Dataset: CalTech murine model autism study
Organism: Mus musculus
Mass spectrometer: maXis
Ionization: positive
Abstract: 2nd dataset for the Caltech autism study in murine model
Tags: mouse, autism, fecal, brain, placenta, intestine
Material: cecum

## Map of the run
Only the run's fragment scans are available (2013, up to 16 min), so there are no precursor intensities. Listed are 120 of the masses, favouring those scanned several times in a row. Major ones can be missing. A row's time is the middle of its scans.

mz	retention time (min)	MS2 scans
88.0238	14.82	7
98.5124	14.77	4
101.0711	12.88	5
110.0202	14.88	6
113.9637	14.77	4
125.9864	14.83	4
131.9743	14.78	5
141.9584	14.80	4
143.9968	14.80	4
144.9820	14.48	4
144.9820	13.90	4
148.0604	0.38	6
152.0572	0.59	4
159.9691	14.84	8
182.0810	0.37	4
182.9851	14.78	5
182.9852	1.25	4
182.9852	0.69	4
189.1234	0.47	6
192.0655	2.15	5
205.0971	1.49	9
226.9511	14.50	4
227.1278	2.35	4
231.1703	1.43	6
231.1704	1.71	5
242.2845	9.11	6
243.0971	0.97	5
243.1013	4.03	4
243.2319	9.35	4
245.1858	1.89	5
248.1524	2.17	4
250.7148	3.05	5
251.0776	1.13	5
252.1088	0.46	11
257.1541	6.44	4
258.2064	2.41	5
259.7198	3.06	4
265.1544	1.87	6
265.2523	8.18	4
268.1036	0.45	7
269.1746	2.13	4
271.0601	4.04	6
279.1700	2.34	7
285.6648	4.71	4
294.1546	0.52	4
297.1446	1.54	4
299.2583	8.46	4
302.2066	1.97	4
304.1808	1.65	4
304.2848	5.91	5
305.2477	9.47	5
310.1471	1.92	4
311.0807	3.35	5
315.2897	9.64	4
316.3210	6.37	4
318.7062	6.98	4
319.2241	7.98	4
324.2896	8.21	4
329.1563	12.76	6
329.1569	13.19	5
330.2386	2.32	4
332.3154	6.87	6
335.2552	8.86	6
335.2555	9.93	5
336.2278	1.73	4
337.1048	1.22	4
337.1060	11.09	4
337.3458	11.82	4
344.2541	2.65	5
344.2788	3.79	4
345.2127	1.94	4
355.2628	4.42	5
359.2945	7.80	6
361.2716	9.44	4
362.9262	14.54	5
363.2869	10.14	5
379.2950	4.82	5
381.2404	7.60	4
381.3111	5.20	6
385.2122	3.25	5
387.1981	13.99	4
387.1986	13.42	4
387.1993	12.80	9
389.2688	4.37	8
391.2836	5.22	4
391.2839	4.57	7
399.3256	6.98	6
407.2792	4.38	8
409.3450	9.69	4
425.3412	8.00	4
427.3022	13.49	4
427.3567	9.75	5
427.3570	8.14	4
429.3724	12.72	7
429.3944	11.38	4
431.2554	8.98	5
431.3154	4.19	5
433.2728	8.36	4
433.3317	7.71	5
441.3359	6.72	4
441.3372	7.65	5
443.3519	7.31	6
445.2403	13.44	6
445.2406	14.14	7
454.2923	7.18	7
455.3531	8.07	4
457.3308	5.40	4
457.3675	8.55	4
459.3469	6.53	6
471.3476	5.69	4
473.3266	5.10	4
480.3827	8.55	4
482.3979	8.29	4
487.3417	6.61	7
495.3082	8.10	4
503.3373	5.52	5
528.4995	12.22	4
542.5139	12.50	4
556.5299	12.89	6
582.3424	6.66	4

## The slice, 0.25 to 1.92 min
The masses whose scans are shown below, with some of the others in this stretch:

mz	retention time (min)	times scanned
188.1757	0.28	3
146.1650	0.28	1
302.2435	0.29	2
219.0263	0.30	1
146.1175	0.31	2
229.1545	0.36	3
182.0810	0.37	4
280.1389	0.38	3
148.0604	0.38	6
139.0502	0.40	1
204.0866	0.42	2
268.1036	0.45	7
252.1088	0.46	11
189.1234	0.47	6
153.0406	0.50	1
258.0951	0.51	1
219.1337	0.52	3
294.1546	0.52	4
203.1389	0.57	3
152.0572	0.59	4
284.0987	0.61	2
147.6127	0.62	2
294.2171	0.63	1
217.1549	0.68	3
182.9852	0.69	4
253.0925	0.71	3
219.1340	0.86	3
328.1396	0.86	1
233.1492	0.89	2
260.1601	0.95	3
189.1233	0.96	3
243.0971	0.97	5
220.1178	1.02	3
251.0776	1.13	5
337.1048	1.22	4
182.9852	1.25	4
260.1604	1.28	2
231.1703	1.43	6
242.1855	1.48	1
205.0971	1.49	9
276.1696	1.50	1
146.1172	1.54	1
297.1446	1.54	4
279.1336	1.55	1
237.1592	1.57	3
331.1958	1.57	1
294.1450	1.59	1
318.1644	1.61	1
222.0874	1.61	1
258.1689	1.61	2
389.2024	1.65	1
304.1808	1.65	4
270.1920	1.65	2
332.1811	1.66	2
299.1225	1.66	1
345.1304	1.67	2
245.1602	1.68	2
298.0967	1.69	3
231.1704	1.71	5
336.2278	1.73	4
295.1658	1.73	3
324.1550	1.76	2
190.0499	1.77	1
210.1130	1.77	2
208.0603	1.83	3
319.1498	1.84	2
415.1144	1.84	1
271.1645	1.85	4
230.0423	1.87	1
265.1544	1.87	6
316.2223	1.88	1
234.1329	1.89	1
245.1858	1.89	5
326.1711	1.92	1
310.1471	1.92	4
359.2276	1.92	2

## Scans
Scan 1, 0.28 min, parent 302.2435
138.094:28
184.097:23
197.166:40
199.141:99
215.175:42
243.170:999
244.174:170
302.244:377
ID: Best ion formula, uncertain: C15H32N3O3+. Estimated probability 0.64.
Peak formulas, by exact mass:
- 197.166 C11H21N2O+
- 215.175 C11H23N2O2+ (C4H9NO lost)
- 243.170 C12H23N2O3+ (C3H9N lost)
- 302.244 C15H32N3O3+ (precursor)

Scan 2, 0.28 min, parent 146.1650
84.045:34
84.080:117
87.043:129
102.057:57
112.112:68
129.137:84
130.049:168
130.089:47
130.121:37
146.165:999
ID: Ion formula C7H20N3+; adduct and structure open. This scan alone may not settle the call.

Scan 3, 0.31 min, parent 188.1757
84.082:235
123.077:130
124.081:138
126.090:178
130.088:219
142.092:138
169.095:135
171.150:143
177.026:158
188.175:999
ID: C9H22N3O+; most likely C9H21N3O as [M+H]+. No structure assigned.

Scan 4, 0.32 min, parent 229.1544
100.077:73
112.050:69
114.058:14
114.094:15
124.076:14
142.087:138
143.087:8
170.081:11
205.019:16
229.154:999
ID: C11H21N2O3+; most likely C11H20N2O3 as [M+H]+. No structure assigned. Estimated probability 0.83.
Peak formulas, by exact mass:
- 100.077 C5H10NO+
- 124.076 C7H10NO+
- 142.087 C7H12NO2+ (C4H9NO lost)
- 170.081 C8H12NO3+ (C3H9N lost)
- 229.154 C11H21N2O3+ (precursor)

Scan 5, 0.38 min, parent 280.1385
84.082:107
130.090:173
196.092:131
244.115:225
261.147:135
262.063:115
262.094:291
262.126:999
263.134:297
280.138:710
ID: C11H22NO7+; most likely C11H21NO7 as [M+H]+. No structure assigned. This scan alone may not settle the call. Estimated probability 0.92.
Peak formulas, by exact mass:
- 262.126 C11H20NO6+ (H2O lost)
- 280.138 C11H22NO7+ (precursor)
Structure candidates for C11H21NO7 [M+H]+, most likely first:
- CC(C)C(NCC(=O)C(O)C(O)C(O)CO)C(=O)O, p=0.09
- N-(1-Deoxy-1-fructosyl)valine, CC(C)C(NCC1(O)OC(CO)C(O)C1O)C(=O)O, p=0.07
- N-(1-deoxy-fructopyranos-1-yl)-valine betaine, CC(C)C(NCC1(O)OCC(O)C(O)C1O)C(=O)O, p=0.07
- something else, p=0.77

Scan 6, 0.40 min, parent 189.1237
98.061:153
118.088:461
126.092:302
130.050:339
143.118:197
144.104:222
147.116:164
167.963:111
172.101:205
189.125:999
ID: Precursor loses CH2O2 to 143.118, C3H9N to 130.050, C3H9NO2 to 98.061. By mass alone: 143.118 C7H15N2O+, 130.050 C5H8NO3+, 98.061 C5H8NO+.

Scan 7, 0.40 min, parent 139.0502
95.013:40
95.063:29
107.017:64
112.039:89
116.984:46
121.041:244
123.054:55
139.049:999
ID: Ion formula C6H7N2O2+; adduct and structure open. This scan alone may not settle the call.

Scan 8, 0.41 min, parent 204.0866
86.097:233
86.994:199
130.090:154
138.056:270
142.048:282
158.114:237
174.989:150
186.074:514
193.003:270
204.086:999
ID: C8H14NO5+; most likely C8H13NO5 as [M+H]+. No structure assigned.

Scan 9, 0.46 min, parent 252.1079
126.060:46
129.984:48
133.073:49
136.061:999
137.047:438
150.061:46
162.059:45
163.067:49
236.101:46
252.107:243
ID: C10H14N5O3+; most likely C10H13N5O3 as [M+H]+. No structure assigned. This scan alone may not settle the call. Estimated probability 0.87.
Peak formulas, by exact mass:
- 136.061 C5H6N5+
- 252.107 C10H14N5O3+ (precursor)
Structure candidates for C10H13N5O3 [M+H]+, most likely first:
- cordycepin, Nc1ncnc2c1ncn2C1OC(CO)CC1O, p=0.07
- 5'-deoxyadenosine, CC1OC(n2cnc3c(N)ncnc32)C(O)C1O, p=0.03
- Deoxyadenosine, Nc1ncnc2c1ncn2C1CC(O)C(CO)O1, p=0.03
- something else, p=0.87

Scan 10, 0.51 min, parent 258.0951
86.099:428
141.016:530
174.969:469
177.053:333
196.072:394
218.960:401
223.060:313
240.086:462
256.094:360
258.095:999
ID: Best ion formula, uncertain: C9H17NNaO6+. This ion alone may not settle the call.

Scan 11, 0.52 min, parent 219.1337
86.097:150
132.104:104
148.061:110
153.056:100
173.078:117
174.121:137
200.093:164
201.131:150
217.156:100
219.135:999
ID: Best ion formula, uncertain: C9H19N2O4+. This scan alone may not settle the call.

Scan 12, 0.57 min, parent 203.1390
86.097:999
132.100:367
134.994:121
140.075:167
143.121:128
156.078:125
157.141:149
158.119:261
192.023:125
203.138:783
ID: C9H19N2O3+; most likely C9H18N2O3 as [M+H]+. No structure assigned. Estimated probability 0.82.
Peak formulas, by exact mass:
- 86.097 C5H12N+
- 132.100 C6H14NO2+ (C3H5NO lost)
- 203.138 C9H19N2O3+ (precursor)

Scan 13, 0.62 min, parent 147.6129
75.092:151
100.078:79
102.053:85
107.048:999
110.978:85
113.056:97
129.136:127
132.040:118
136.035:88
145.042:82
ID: No annotation.

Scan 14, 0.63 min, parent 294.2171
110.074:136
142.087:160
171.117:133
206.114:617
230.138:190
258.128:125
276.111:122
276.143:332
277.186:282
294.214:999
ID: Best ion formula, uncertain: C16H28N3O2+. This scan alone may not settle the call.

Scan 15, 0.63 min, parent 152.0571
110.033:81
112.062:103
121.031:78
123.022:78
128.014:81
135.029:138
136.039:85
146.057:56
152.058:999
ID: Best ion formula, uncertain: C5H6N5O+.

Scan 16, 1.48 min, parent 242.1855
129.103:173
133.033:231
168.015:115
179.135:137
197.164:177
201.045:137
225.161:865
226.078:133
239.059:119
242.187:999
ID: Best ion formula, uncertain: C12H24N3O2+. This scan alone may not settle the call.

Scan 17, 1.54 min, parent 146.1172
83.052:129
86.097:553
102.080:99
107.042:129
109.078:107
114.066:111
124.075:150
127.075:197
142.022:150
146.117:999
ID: Ion formula C7H16NO2+; adduct and structure open.

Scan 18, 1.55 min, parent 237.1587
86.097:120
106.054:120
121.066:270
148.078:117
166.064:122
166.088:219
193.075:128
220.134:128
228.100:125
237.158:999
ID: Ion formula C13H21N2O2+; adduct and structure open. This scan alone may not settle the call.

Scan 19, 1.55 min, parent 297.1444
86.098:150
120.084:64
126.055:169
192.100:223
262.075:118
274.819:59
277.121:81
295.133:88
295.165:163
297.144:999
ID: Best ion formula, uncertain: C14H21N2O5+. This scan alone may not settle the call.

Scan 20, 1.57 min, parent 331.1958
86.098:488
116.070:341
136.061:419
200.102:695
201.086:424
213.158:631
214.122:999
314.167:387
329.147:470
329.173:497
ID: Best ion formula, uncertain: C14H27N4O5+. This scan alone may not settle the call.

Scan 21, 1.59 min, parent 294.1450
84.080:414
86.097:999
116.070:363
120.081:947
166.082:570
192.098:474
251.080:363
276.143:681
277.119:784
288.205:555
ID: C14H20N3O4+; most likely C14H19N3O4 as [M+H]+. No structure assigned. Estimated probability 0.80.
Peak formulas, by exact mass:
- 84.080 C5H10N+
- 86.097 C5H12N+
- 116.070 C5H10NO2+
- 120.081 C8H10N+
- 166.082 C4H12N3O4+
- 192.098 C6H14N3O4+
- 277.119 C14H17N2O4+ (NH3 lost)

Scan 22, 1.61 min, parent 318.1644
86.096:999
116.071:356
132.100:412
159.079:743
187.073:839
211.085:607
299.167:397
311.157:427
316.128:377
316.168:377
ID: Best ion formula, uncertain: C13H24N3O6+. This scan alone may not settle the call. Estimated probability 0.51.
Peak formulas, by exact mass:
- 86.096 C5H12N+
- 116.071 C5H10NO2+
- 159.079 C11H11O+
Structure candidates for C13H23N3O6 [M+H]+, most likely first:
- Leu-Asp-Ala, CC(C)CC(N)C(=O)NC(CC(=O)O)C(=O)NC(C)C(=O)O, p=0.08
- Ile-Asp-Ala, CCC(C)C(N)C(=O)NC(CC(=O)O)C(=O)NC(C)C(=O)O, p=0.08
- Ile-Ala-Asp, CCC(C)C(N)C(=O)NC(C)C(=O)NC(CC(=O)O)C(=O)O, p=0.04
- something else, p=0.80

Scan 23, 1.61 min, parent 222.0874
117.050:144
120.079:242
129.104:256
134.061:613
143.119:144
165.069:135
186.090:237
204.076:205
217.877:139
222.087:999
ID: Best ion formula, uncertain: C10H12N3O3+. The call may need more than this one scan.

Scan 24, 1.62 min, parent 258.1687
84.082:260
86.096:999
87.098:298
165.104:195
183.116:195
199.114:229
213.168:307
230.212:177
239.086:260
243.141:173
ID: By mass alone: 86.096 C5H12N+. Commonly read as 86.096 (leucine or isoleucine immonium), though other structures fit.

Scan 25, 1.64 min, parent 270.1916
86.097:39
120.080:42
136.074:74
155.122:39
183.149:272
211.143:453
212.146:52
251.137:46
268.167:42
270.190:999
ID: Best ion formula, uncertain: C12H24N5O2+. Estimated probability 0.58.
Peak formulas, by exact mass:
- 86.097 C5H12N+
- 120.080 C8H10N+
- 183.149 C10H19N2O+ (C2H5N3O lost)
- 211.143 C11H19N2O2+ (CH5N3 lost)
- 270.190 C12H24N5O2+ (precursor)
Structure candidates for C12H23N5O2 [M+H]+, most likely first:
- cyclo(L-Leu-Arg), CC(C)CC1NC(=O)C(CCCNC(=N)N)NC1=O, p=0.29
- something else, p=0.71

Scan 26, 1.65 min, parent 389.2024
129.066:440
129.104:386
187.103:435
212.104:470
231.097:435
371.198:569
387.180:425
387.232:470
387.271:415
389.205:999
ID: Best ion formula, uncertain: C16H29N4O7+. This scan alone may not settle the call. Estimated probability 0.68.
Peak formulas, by exact mass:
- 129.066 C5H9N2O2+
- 231.097 C9H15N2O5+
- 389.205 C16H29N4O7+ (precursor)

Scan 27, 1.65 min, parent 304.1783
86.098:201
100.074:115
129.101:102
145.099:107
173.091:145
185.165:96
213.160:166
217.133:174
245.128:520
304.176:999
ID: Best ion formula, uncertain: C15H22N5O2+. This scan alone may not settle the call. Estimated probability 0.67.
Peak formulas, by exact mass:
- 129.101 C6H13N2O+
- 217.133 C13H17N2O+ (C2H5N3O lost)
- 245.128 C14H17N2O2+ (CH5N3 lost)
- 304.176 C15H22N5O2+ (precursor)
Structure candidates for C15H21N5O2 [M+H]+, most likely first:
- N=C(N)NCCCC1NC(=O)C(Cc2ccccc2)NC1=O, p=0.47
- something else, p=0.53

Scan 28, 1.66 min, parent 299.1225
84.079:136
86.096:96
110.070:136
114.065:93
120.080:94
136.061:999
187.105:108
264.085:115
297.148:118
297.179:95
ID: Precursor loses H2O + NH3 to 264.085. By mass alone: 120.080 C8H10N+, 114.065 C4H8N3O+, 86.096 C5H12N+.

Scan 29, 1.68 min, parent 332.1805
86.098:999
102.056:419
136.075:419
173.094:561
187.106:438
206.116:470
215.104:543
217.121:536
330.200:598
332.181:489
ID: C14H26N3O6+; most likely C14H25N3O6 as [M+H]+. No structure assigned. This scan alone may not settle the call. Estimated probability 0.90.
Peak formulas, by exact mass:
- 86.098 C5H12N+
- 102.056 C4H8NO2+
- 136.075 C8H10NO+
- 187.106 C8H15N2O3+
- 206.116 C12H16NO2+
- 332.181 C14H26N3O6+ (precursor)

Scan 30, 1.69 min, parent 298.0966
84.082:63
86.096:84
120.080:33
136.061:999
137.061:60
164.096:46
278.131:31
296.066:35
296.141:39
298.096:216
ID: [M+H]+ of C11H15N5O3S; probably 5'-methylthioadenosine, CSCC1OC(n2cnc3c(N)ncnc32)C(O)C1O or a near isomer. Estimated probability 0.72.
Peak formulas, by exact mass:
- 86.096 C5H12N+
- 136.061 C5H6N5+
- 137.061 C8H9O2+
- 298.096 C11H16N5O3S+ (precursor)
Structure candidates for C11H15N5O3S [M+H]+, most likely first:
- 5'-methylthioadenosine, CSCC1OC(n2cnc3c(N)ncnc32)C(O)C1O, p=0.36
- something else, p=0.64

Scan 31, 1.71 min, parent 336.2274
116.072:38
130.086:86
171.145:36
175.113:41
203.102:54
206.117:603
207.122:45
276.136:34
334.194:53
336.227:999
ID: C18H30N3O3+; most likely C18H29N3O3 as [M+H]+. No structure assigned. Estimated probability 0.92. Likely class: Phenols. This scan alone may not settle the call.
Peak formulas, by exact mass:
- 116.072 C5H10NO2+
- 130.086 C6H12NO2+
- 206.117 C12H16NO2+
- 336.227 C18H30N3O3+ (precursor)
Structure candidates for C18H29N3O3 [M+H]+, most likely first:
- CC(=O)NCCCCNCCCNC(=O)CCc1ccc(O)cc1 (in silico), p=0.20
- something else, p=0.80

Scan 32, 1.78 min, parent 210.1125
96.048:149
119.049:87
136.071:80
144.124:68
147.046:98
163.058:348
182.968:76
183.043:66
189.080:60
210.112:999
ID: C11H16NO3+; most likely C11H15NO3 as [M+H]+. No structure assigned.

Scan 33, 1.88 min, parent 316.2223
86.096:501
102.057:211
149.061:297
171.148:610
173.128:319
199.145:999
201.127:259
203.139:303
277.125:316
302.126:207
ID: C15H30N3O4+; most likely C15H29N3O4 as [M+H]+. No structure assigned. This scan alone may not settle the call. Estimated probability 0.77.
Peak formulas, by exact mass:
- 86.096 C5H12N+
- 171.148 C9H19N2O+
- 173.128 C8H17N2O2+
- 199.145 C10H19N2O2+
- 201.127 C14H17O+
- 203.139 C9H19N2O3+

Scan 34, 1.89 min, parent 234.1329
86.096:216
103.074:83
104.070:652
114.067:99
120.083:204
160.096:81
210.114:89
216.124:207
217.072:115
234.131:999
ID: Ranked ion formulas (unconfirmed): C10H20NO5+, score 0.88. The first would be C10H19NO5 as [M+H]+. If C10H20NO5+: fragments: 216.124 C10H18NO4+, 160.096 C7H14NO3+, 104.070 C4H10NO2+, 103.074 C5H11O2+, 86.096 C5H12N+.

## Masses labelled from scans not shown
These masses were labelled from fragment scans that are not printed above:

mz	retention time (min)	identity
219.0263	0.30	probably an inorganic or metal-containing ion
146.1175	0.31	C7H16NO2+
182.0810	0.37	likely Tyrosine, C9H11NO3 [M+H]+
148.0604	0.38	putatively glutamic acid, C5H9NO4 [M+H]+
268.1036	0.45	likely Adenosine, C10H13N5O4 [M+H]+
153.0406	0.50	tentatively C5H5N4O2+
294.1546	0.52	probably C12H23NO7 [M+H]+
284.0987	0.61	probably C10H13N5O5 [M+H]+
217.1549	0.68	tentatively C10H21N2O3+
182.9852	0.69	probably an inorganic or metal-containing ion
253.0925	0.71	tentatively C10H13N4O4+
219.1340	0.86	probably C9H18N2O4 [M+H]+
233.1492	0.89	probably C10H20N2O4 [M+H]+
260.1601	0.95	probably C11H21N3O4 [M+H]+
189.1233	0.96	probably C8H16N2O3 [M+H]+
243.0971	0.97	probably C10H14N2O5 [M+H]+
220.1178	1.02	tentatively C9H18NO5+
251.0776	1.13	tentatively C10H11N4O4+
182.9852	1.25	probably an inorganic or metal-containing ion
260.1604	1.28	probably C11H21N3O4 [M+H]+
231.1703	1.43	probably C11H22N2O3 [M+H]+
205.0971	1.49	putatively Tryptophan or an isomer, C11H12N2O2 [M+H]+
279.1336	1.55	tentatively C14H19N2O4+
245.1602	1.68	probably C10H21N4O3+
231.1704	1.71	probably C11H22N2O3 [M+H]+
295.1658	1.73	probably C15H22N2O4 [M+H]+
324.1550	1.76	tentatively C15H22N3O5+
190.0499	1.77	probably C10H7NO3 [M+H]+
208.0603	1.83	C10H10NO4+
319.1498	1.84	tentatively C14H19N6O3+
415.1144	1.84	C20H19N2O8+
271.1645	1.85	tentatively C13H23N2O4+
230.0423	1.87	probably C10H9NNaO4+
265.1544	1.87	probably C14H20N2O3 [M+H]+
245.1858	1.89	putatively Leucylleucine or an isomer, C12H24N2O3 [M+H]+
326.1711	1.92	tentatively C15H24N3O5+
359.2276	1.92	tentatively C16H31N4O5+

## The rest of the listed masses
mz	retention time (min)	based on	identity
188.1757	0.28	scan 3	probably C9H21N3O [M+H]+
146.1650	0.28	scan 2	probably C7H20N3+
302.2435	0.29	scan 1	tentatively C15H32N3O3+
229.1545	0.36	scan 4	probably C11H20N2O3 [M+H]+
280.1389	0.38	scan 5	probably C11H21NO7 [M+H]+
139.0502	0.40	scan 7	probably C6H7N2O2+
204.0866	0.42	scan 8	probably C8H13NO5 [M+H]+
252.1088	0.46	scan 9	probably C10H13N5O3 [M+H]+
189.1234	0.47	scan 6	unlabelled
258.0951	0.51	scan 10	tentatively C9H17NNaO6+
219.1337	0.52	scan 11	tentatively C9H19N2O4+
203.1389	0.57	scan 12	probably C9H18N2O3 [M+H]+
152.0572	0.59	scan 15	tentatively C5H6N5O+
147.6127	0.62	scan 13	unlabelled
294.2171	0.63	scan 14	tentatively C16H28N3O2+
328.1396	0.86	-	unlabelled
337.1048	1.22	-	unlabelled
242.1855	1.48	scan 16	tentatively C12H24N3O2+
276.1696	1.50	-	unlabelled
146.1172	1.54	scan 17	probably C7H16NO2+
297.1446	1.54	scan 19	tentatively C14H21N2O5+
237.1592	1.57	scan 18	probably C13H21N2O2+
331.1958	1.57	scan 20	tentatively C14H27N4O5+
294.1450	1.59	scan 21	probably C14H19N3O4 [M+H]+
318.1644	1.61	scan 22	tentatively C13H24N3O6+
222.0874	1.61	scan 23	tentatively C10H12N3O3+
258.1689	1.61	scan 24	unlabelled
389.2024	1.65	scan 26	tentatively C16H29N4O7+
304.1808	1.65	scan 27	tentatively C15H22N5O2+
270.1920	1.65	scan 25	tentatively C12H24N5O2+
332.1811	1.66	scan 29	probably C14H25N3O6 [M+H]+
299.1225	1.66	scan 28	unlabelled
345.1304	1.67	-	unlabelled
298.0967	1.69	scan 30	likely 5'-methylthioadenosine or an isomer, C11H15N5O3S [M+H]+
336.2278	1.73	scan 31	probably C18H29N3O3 [M+H]+
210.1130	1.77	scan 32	probably C11H15NO3 [M+H]+
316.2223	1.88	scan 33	probably C15H29N3O4 [M+H]+
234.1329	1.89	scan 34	unlabelled
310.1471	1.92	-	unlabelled